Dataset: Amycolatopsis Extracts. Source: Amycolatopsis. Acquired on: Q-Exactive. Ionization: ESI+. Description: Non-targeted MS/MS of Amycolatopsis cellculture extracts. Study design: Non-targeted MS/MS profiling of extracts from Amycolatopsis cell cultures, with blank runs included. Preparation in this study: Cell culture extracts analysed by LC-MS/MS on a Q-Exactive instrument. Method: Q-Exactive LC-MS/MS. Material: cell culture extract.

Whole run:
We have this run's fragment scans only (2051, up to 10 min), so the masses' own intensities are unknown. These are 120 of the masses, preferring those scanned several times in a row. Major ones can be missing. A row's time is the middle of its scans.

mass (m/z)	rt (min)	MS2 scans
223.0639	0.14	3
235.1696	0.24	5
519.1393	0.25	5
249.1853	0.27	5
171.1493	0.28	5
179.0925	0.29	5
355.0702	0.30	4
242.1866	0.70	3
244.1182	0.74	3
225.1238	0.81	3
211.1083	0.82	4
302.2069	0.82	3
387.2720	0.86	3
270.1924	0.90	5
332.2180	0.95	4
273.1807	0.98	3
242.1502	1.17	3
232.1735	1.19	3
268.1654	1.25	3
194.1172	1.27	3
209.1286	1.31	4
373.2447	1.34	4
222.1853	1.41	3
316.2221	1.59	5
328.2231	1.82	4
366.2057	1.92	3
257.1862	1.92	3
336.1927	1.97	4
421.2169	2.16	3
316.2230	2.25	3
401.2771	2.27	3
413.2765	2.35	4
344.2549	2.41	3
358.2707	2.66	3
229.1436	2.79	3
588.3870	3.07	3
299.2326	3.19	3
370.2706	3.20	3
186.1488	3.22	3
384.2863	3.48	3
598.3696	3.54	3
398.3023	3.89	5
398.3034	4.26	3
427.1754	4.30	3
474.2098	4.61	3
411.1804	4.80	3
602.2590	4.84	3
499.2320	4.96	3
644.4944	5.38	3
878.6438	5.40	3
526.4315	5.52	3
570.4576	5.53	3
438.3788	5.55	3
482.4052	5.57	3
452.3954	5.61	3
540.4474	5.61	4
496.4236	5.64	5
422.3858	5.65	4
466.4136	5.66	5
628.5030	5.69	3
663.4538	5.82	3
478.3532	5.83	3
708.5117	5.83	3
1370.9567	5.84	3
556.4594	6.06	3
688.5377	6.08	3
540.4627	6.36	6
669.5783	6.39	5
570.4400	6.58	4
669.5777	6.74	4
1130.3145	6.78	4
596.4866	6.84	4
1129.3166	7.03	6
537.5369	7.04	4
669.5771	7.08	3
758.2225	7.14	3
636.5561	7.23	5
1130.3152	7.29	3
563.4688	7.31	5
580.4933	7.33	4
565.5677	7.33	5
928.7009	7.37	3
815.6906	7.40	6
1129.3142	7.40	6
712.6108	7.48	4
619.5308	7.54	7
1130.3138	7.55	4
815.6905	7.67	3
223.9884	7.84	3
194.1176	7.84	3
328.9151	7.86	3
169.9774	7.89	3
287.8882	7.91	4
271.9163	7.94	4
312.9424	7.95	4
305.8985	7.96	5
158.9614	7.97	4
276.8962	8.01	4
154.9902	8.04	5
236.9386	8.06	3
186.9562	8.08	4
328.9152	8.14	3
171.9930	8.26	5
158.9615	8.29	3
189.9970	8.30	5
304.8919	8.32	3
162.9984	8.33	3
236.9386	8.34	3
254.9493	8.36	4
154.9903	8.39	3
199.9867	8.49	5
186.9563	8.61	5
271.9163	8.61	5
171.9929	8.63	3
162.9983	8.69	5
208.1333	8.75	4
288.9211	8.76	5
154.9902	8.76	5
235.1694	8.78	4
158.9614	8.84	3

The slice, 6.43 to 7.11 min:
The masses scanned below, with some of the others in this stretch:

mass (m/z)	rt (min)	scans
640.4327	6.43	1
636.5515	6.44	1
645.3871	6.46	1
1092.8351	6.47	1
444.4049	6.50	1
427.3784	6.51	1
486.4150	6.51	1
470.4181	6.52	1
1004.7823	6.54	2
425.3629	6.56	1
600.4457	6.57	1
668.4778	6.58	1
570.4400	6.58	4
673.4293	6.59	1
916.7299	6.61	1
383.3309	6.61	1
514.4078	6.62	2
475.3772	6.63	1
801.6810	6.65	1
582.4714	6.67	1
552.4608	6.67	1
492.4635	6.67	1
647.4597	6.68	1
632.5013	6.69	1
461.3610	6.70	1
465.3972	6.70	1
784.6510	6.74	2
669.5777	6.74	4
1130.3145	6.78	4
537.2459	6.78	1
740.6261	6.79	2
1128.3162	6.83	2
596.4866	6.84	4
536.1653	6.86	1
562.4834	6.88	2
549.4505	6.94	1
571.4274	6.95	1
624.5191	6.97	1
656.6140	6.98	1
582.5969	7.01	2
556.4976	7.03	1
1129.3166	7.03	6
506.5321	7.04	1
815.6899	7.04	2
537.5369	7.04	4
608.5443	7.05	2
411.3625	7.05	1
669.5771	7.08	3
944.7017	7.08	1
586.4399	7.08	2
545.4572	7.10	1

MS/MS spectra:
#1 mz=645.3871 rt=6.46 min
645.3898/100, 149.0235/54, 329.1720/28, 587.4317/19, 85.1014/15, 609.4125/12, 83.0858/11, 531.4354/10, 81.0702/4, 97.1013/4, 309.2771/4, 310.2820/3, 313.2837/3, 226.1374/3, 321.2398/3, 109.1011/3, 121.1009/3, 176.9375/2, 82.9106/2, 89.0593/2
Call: Mass differences fit HCl to 609.4125. Small ions: 97.1013 C7H13+, 85.1014 C6H13+, 83.0858 C6H11+, 81.0702 C6H9+.

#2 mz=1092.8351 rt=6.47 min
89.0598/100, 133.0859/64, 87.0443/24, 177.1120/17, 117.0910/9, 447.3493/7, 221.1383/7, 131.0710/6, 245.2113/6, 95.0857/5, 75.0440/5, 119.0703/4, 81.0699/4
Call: Ion formula probably C67H115NO8P+.
Annotated peaks:
- 75.0440 = C3H7O2+
- 81.0699 = C6H9+
- 87.0443 = C4H7O2+
- 95.0857 = C7H11+
- 117.0910 = C6H13O2+
- 119.0703 = C5H11O3+
- 131.0710 = C6H11O3+
- 245.2113 = C14H29O3+

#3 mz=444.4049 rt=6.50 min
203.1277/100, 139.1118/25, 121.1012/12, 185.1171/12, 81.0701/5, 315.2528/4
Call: Ion formula C26H54NO4+; adduct and structure open.
Annotated peaks:
- 81.0701 = C6H9+
- 121.1012 = C9H13+
- 139.1118 = C9H15O+
- 185.1171 = C10H17O3+
- 203.1277 = C10H19O4+
- 315.2528 = C18H35O4+ (C8H19N lost)

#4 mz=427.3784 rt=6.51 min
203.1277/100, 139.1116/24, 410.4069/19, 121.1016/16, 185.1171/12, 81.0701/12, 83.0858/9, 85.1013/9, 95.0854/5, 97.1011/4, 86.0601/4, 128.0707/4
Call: Likely formula C26H50O4 ([M+H]+, ion C26H51O4+).
Ranked candidates for C26H50O4 [M+H]+:
- 0.23 bis (2ethylhexyl) sebacate, CCCCC(CC)COC(=O)CCCCCCCCC(=O)OCC(CC)CCCC
- 0.09 Dioctyl sebacate, CCCCCCCCOC(=O)CCCCCCCCC(=O)OCCCCCCCC
- 0.05 10-O-(2-ethylhexyl) 1-O-octyl decanedioate, CCCCCCCCOC(=O)CCCCCCCCC(=O)OCC(CC)CCCC
- 0.04 bis(6-methylheptyl) decanedioate, CC(C)CCCCCOC(=O)CCCCCCCCC(=O)OCCCCCC(C)C
- 0.59 not listed
Annotated peaks:
- 81.0701 = C6H9+
- 83.0858 = C6H11+
- 85.1013 = C6H13+
- 95.0854 = C7H11+
- 97.1011 = C7H13+
- 121.1016 = C9H13+
- 139.1116 = C9H15O+
- 185.1171 = C10H17O3+
- 203.1277 = C10H19O4+

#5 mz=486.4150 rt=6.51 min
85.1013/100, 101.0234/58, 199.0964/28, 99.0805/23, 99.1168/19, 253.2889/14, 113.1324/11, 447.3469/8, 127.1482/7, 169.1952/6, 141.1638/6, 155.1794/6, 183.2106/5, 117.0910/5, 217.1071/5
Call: Likely formula C28H52O5 ([M+NH4]+, ion C28H56NO5+).
Annotated peaks:
- 85.1013 = C6H13+
- 99.0805 = C6H11O+
- 99.1168 = C7H15+
- 101.0234 = C4H5O3+
- 113.1324 = C8H17+
- 117.0910 = C6H13O2+
- 127.1482 = C9H19+
- 141.1638 = C10H21+
- 155.1794 = C11H23+
- 169.1952 = C12H25+
- 183.2106 = C13H27+
- 199.0964 = C10H15O4+
- 217.1071 = C10H17O5+
- 253.2889 = C18H37+

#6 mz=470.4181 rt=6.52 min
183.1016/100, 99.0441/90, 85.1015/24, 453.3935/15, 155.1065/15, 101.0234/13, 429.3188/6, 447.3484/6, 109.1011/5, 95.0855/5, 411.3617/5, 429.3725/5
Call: Candidate ion formulas, none certain: C28H56NO4+ 0.65. Assuming C28H56NO4+: peaks explained: 453.3935 C28H53O4+, 183.1016 C10H15O3+, 155.1065 C9H15O2+, 109.1011 C8H13+, 101.0234 C4H5O3+, 99.0441 C5H7O2+, 95.0855 C7H11+, 85.1015 C6H13+. Mass differences fit NH3 to 453.3935.

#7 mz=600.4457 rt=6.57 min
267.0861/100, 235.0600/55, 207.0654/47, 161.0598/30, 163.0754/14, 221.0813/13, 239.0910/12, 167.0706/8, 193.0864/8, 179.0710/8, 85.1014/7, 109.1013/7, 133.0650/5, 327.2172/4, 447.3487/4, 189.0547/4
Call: Small ions: 109.1013 C8H13+, 85.1014 C6H13+.

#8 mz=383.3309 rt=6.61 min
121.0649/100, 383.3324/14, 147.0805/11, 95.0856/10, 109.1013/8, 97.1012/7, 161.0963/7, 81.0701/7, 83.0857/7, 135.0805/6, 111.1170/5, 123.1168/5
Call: Ion formula C27H43O+; adduct and structure open.
Annotated peaks:
- 81.0701 = C6H9+
- 83.0857 = C6H11+
- 95.0856 = C7H11+
- 97.1012 = C7H13+
- 109.1013 = C8H13+
- 111.1170 = C8H15+
- 121.0649 = C8H9O+
- 123.1168 = C9H15+
- 135.0805 = C9H11O+
- 147.0805 = C10H11O+
- 161.0963 = C11H13O+
- 383.3324 = C27H43O+ (precursor)

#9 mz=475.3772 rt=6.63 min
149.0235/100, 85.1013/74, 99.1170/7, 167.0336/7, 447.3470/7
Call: Ion formula C30H51O4+; adduct and structure open.
Annotated peaks:
- 85.1013 = C6H13+
- 99.1170 = C7H15+
- 149.0235 = C8H5O3+
- 167.0336 = C8H7O4+
- 447.3470 = C28H47O4+ (C2H4 lost)

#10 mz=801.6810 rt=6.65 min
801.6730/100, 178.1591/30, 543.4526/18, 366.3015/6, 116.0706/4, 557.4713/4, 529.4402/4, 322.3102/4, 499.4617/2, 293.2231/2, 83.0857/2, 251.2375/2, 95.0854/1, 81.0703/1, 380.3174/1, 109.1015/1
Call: Small ions: 116.0706 C5H10NO2+, 83.0857 C6H11+.

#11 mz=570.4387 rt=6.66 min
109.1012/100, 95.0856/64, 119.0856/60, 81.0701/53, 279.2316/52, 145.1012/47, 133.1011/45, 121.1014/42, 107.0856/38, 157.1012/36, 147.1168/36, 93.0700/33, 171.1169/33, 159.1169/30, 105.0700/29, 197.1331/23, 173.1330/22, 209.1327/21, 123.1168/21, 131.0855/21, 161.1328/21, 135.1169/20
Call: Candidate ion formulas, none certain: C32H60NO7+ 0.34. Small ions: 173.1330 C13H17+, 171.1169 C13H15+, 161.1328 C12H17+, 159.1169 C12H15+, 157.1012 C12H13+, 147.1168 C11H15+, 145.1012 C11H13+, 135.1169 C10H15+, 133.1011 C10H13+, 131.0855 C10H11+, 123.1168 C9H15+, 121.1014 C9H13+, 119.0856 C9H11+, 109.1012 C8H13+, 107.0856 C8H11+, 105.0700 C8H9+, 95.0856 C7H11+, 93.0700 C7H9+, 81.0701 C6H9+.

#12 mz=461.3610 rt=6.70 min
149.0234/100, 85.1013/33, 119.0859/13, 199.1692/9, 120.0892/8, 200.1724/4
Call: Ion formula C29H49O4+; adduct and structure open.
Annotated peaks:
- 85.1013 = C6H13+
- 119.0859 = C9H11+
- 149.0234 = C8H5O3+
- 199.1692 = C12H23O2+

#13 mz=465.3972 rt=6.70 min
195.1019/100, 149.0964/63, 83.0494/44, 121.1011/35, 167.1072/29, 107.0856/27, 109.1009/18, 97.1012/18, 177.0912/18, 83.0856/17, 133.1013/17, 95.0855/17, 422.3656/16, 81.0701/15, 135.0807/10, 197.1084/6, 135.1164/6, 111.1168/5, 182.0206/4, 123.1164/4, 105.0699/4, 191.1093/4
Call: Ion formula probably C29H53O4+.
Annotated peaks:
- 81.0701 = C6H9+
- 83.0494 = C5H7O+
- 83.0856 = C6H11+
- 95.0855 = C7H11+
- 97.1012 = C7H13+
- 105.0699 = C8H9+
- 107.0856 = C8H11+
- 109.1009 = C8H13+
- 111.1168 = C8H15+
- 121.1011 = C9H13+
- 123.1164 = C9H15+
- 133.1013 = C10H13+
- 135.0807 = C9H11O+
- 135.1164 = C10H15+
- 149.0964 = C10H13O+
- 167.1072 = C10H15O2+
- 177.0912 = C11H13O2+
- 195.1019 = C11H15O3+

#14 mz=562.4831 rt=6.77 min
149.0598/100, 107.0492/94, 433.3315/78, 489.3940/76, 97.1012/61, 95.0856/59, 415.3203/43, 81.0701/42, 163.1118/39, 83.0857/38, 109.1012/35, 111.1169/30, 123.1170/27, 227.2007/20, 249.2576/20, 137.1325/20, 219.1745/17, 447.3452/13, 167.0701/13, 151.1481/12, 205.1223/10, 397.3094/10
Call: Likely formula C35H60O4 ([M+NH4]+, ion C35H64NO4+).
Annotated peaks:
- 81.0701 = C6H9+
- 83.0857 = C6H11+
- 95.0856 = C7H11+
- 97.1012 = C7H13+
- 107.0492 = C7H7O+
- 109.1012 = C8H13+
- 111.1169 = C8H15+
- 123.1170 = C9H15+
- 137.1325 = C10H17+
- 149.0598 = C9H9O2+
- 151.1481 = C11H19+
- 163.1118 = C11H15O+
- 167.0701 = C9H11O3+
- 205.1223 = C13H17O2+
- 219.1745 = C15H23O+
- 227.2007 = C14H27O2+
- 249.2576 = C18H33+
- 433.3315 = C27H45O4+ (C8H19N lost)
- 447.3452 = C28H47O4+ (C7H17N lost)
- 489.3940 = C31H53O4+ (C4H11N lost)

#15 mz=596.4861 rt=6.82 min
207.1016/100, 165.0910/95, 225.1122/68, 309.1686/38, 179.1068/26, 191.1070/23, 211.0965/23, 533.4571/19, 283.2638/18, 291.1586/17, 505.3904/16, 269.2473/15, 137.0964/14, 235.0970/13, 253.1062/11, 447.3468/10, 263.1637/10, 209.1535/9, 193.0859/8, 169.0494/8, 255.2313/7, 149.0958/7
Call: Likely formula C35H62O6 ([M+NH4]+, ion C35H66NO6+).
Annotated peaks:
- 137.0964 = C9H13O+
- 149.0958 = C10H13O+
- 165.0910 = C10H13O2+
- 169.0494 = C8H9O4+
- 179.1068 = C11H15O2+
- 191.1070 = C12H15O2+
- 193.0859 = C11H13O3+
- 207.1016 = C12H15O3+
- 209.1535 = C13H21O2+
- 211.0965 = C11H15O4+
- 225.1122 = C12H17O4+
- 235.0970 = C13H15O4+
- 253.1062 = C13H17O5+
- 255.2313 = C16H31O2+
- 263.1637 = C16H23O3+
- 269.2473 = C17H33O2+
- 283.2638 = C18H35O2+
- 291.1586 = C17H23O4+
- 309.1686 = C17H25O5+
- 533.4571 = C34H61O4+ (CH5NO2 lost)

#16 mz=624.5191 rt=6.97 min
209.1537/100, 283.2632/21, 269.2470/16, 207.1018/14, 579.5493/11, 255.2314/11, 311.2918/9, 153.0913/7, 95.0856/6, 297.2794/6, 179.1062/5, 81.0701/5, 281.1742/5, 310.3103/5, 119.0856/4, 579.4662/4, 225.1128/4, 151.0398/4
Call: Candidate ion formulas, none certain: C37H70NO6+ 0.76. Top candidate: [M+NH4]+ of C37H66O6. Assuming C37H70NO6+: fragment formulas: 310.3103 C20H40NO+, 297.2794 C19H37O2+, 283.2632 C18H35O2+, 281.1742 C16H25O4+, 269.2470 C17H33O2+, 255.2314 C16H31O2+, 225.1128 C12H17O4+, 209.1537 C13H21O2+, 207.1018 C12H15O3+, 179.1062 C11H15O2+, 153.0913 C9H13O2+, 151.0398 C8H7O3+, 119.0856 C9H11+, 95.0856 C7H11+, 81.0701 C6H9+.

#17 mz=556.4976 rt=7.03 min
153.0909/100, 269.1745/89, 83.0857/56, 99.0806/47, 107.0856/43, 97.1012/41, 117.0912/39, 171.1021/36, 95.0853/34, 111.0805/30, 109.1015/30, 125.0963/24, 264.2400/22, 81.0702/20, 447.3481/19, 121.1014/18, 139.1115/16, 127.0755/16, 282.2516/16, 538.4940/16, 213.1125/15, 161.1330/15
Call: Small ions: 171.1021 C9H15O3+, 161.1330 C12H17+, 127.0755 C7H11O2+, 125.0963 C8H13O+, 121.1014 C9H13+, 117.0912 C6H13O2+, 109.1015 C8H13+, 107.0856 C8H11+, 99.0806 C6H11O+, 97.1012 C7H13+, 95.0853 C7H11+, 83.0857 C6H11+, 81.0702 C6H9+.

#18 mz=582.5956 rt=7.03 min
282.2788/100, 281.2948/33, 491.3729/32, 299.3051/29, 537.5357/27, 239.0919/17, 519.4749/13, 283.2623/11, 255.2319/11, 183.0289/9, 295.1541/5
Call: Ion formula probably C36H76N3O2+. Another ion of the same compound would help confirm this.
Annotated peaks:
- 255.2319 = C16H31O2+
- 281.2948 = C18H37N2+
- 282.2788 = C18H36NO+
- 299.3051 = C18H39N2O+
- 537.5357 = C34H69N2O2+ (C2H7N lost)

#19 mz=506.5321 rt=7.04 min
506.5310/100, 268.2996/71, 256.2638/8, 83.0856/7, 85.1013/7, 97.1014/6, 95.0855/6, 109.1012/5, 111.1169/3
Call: Ion formula C34H68NO+; adduct and structure open.
Annotated peaks:
- 83.0856 = C6H11+
- 85.1013 = C6H13+
- 95.0855 = C7H11+
- 97.1014 = C7H13+
- 109.1012 = C8H13+
- 111.1169 = C8H15+
- 256.2638 = C16H34NO+
- 268.2996 = C18H38N+
- 506.5310 = C34H68NO+ (precursor)

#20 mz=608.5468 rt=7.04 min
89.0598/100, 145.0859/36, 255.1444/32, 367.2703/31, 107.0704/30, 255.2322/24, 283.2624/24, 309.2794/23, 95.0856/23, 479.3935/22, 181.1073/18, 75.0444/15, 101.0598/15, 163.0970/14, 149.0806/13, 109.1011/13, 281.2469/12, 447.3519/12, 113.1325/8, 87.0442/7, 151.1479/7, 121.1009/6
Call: Likely formula C34H70O7 ([M+NH4]+, ion C34H74NO7+).
Annotated peaks:
- 75.0444 = C3H7O2+
- 87.0442 = C4H7O2+
- 95.0856 = C7H11+
- 101.0598 = C5H9O2+
- 107.0704 = C4H11O3+
- 109.1011 = C8H13+
- 113.1325 = C8H17+
- 121.1009 = C9H13+
- 145.0859 = C7H13O3+
- 149.0806 = C6H13O4+
- 151.1479 = C11H19+
- 163.0970 = C7H15O4+
- 181.1073 = C7H17O5+
- 255.1444 = C10H23O7+
- 255.2322 = C16H31O2+
- 281.2469 = C18H33O2+
- 283.2624 = C18H35O2+
- 309.2794 = C20H37O2+
- 367.2703 = C18H39O7+
- 479.3935 = C26H55O7+ (C8H19N lost)

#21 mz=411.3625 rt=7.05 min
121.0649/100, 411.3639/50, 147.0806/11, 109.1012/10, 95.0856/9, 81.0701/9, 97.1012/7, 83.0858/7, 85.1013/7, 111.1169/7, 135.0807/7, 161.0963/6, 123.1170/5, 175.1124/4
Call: Ion formula C29H47O+; adduct and structure open.
Ranked candidates for C29H46O [M+H]+:
- 0.40 stigmast-1,4-dien-3-one, CCC(CCC(C)C1CCC2C3CCC4=CC(=O)C=CC4(C)C3CCC12C)C(C)C
- 0.04 5DFB5B8A-B23B-476A-A16D-E3081D5A7195, CCC(CCC(C)C1CCC2C3CCC4=CC=CC(=O)C4(C)C3CCC12C)C(C)C
- 0.56 not listed
Annotated peaks:
- 81.0701 = C6H9+
- 83.0858 = C6H11+
- 85.1013 = C6H13+
- 95.0856 = C7H11+
- 97.1012 = C7H13+
- 109.1012 = C8H13+
- 111.1169 = C8H15+
- 121.0649 = C8H9O+
- 123.1170 = C9H15+
- 135.0807 = C9H11O+
- 147.0806 = C10H11O+
- 161.0963 = C11H13O+
- 175.1124 = C12H15O+
- 411.3639 = C29H47O+ (precursor)

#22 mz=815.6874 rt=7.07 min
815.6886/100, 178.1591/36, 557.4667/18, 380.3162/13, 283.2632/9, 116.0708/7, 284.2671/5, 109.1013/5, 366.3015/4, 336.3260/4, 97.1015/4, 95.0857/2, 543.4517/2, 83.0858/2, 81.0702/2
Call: Small ions: 116.0708 C5H10NO2+, 109.1013 C8H13+, 97.1015 C7H13+, 95.0857 C7H11+, 83.0858 C6H11+.

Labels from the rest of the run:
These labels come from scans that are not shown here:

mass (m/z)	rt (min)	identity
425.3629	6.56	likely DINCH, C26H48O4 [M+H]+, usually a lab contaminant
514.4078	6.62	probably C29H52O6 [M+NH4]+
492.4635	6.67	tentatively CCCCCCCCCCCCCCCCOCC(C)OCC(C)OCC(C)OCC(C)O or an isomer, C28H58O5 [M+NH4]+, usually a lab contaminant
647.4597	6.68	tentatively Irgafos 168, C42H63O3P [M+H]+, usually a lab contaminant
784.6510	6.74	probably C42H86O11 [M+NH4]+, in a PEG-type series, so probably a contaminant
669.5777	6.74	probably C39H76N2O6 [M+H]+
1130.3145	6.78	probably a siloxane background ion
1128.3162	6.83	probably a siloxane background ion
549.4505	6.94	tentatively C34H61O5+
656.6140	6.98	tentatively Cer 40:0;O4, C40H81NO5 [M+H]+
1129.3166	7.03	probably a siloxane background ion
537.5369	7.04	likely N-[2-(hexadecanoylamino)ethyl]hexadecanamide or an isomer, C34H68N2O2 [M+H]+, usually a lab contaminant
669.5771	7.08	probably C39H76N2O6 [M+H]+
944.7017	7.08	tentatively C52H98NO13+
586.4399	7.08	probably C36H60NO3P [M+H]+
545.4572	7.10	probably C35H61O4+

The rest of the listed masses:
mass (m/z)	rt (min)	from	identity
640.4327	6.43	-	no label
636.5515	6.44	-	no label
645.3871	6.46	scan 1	no label
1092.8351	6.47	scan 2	tentatively C67H115NO8P+
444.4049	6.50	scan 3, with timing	probably [M+NH4]+ of the molecule that gives 427.3784 (C26H50O4)
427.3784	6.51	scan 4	probably C26H50O4 [M+H]+
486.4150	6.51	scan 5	probably C28H52O5 [M+NH4]+
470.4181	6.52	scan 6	no label
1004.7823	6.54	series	probably a PEG-type polymer or detergent, in a series 44.026 Da apart in neutral mass
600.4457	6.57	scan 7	no label
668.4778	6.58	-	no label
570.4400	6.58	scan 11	no label
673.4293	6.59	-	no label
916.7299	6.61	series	probably a PEG-type polymer or detergent, in a series 44.026 Da apart in neutral mass
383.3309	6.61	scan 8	C27H43O+
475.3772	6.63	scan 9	C30H51O4+
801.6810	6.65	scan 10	no label
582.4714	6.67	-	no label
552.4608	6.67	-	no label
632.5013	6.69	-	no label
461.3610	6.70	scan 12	C29H49O4+
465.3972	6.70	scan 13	tentatively C29H53O4+
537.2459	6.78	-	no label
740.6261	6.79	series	probably a PEG-type polymer or detergent, in a series 44.026 Da apart in neutral mass
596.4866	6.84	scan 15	probably C35H62O6 [M+NH4]+
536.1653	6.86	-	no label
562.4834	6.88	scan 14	probably C35H60O4 [M+NH4]+
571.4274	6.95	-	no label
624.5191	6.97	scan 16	no label
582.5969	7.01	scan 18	tentatively C36H76N3O2+
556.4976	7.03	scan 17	no label
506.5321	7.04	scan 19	C34H68NO+
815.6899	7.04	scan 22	no label
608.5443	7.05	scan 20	probably C34H70O7 [M+NH4]+
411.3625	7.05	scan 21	C29H47O+

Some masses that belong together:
- At 6.51 min, 2 masses probably come from one molecule, C26H50O4: 427.3784 [M+H]+ and 444.4049 [M+NH4]+.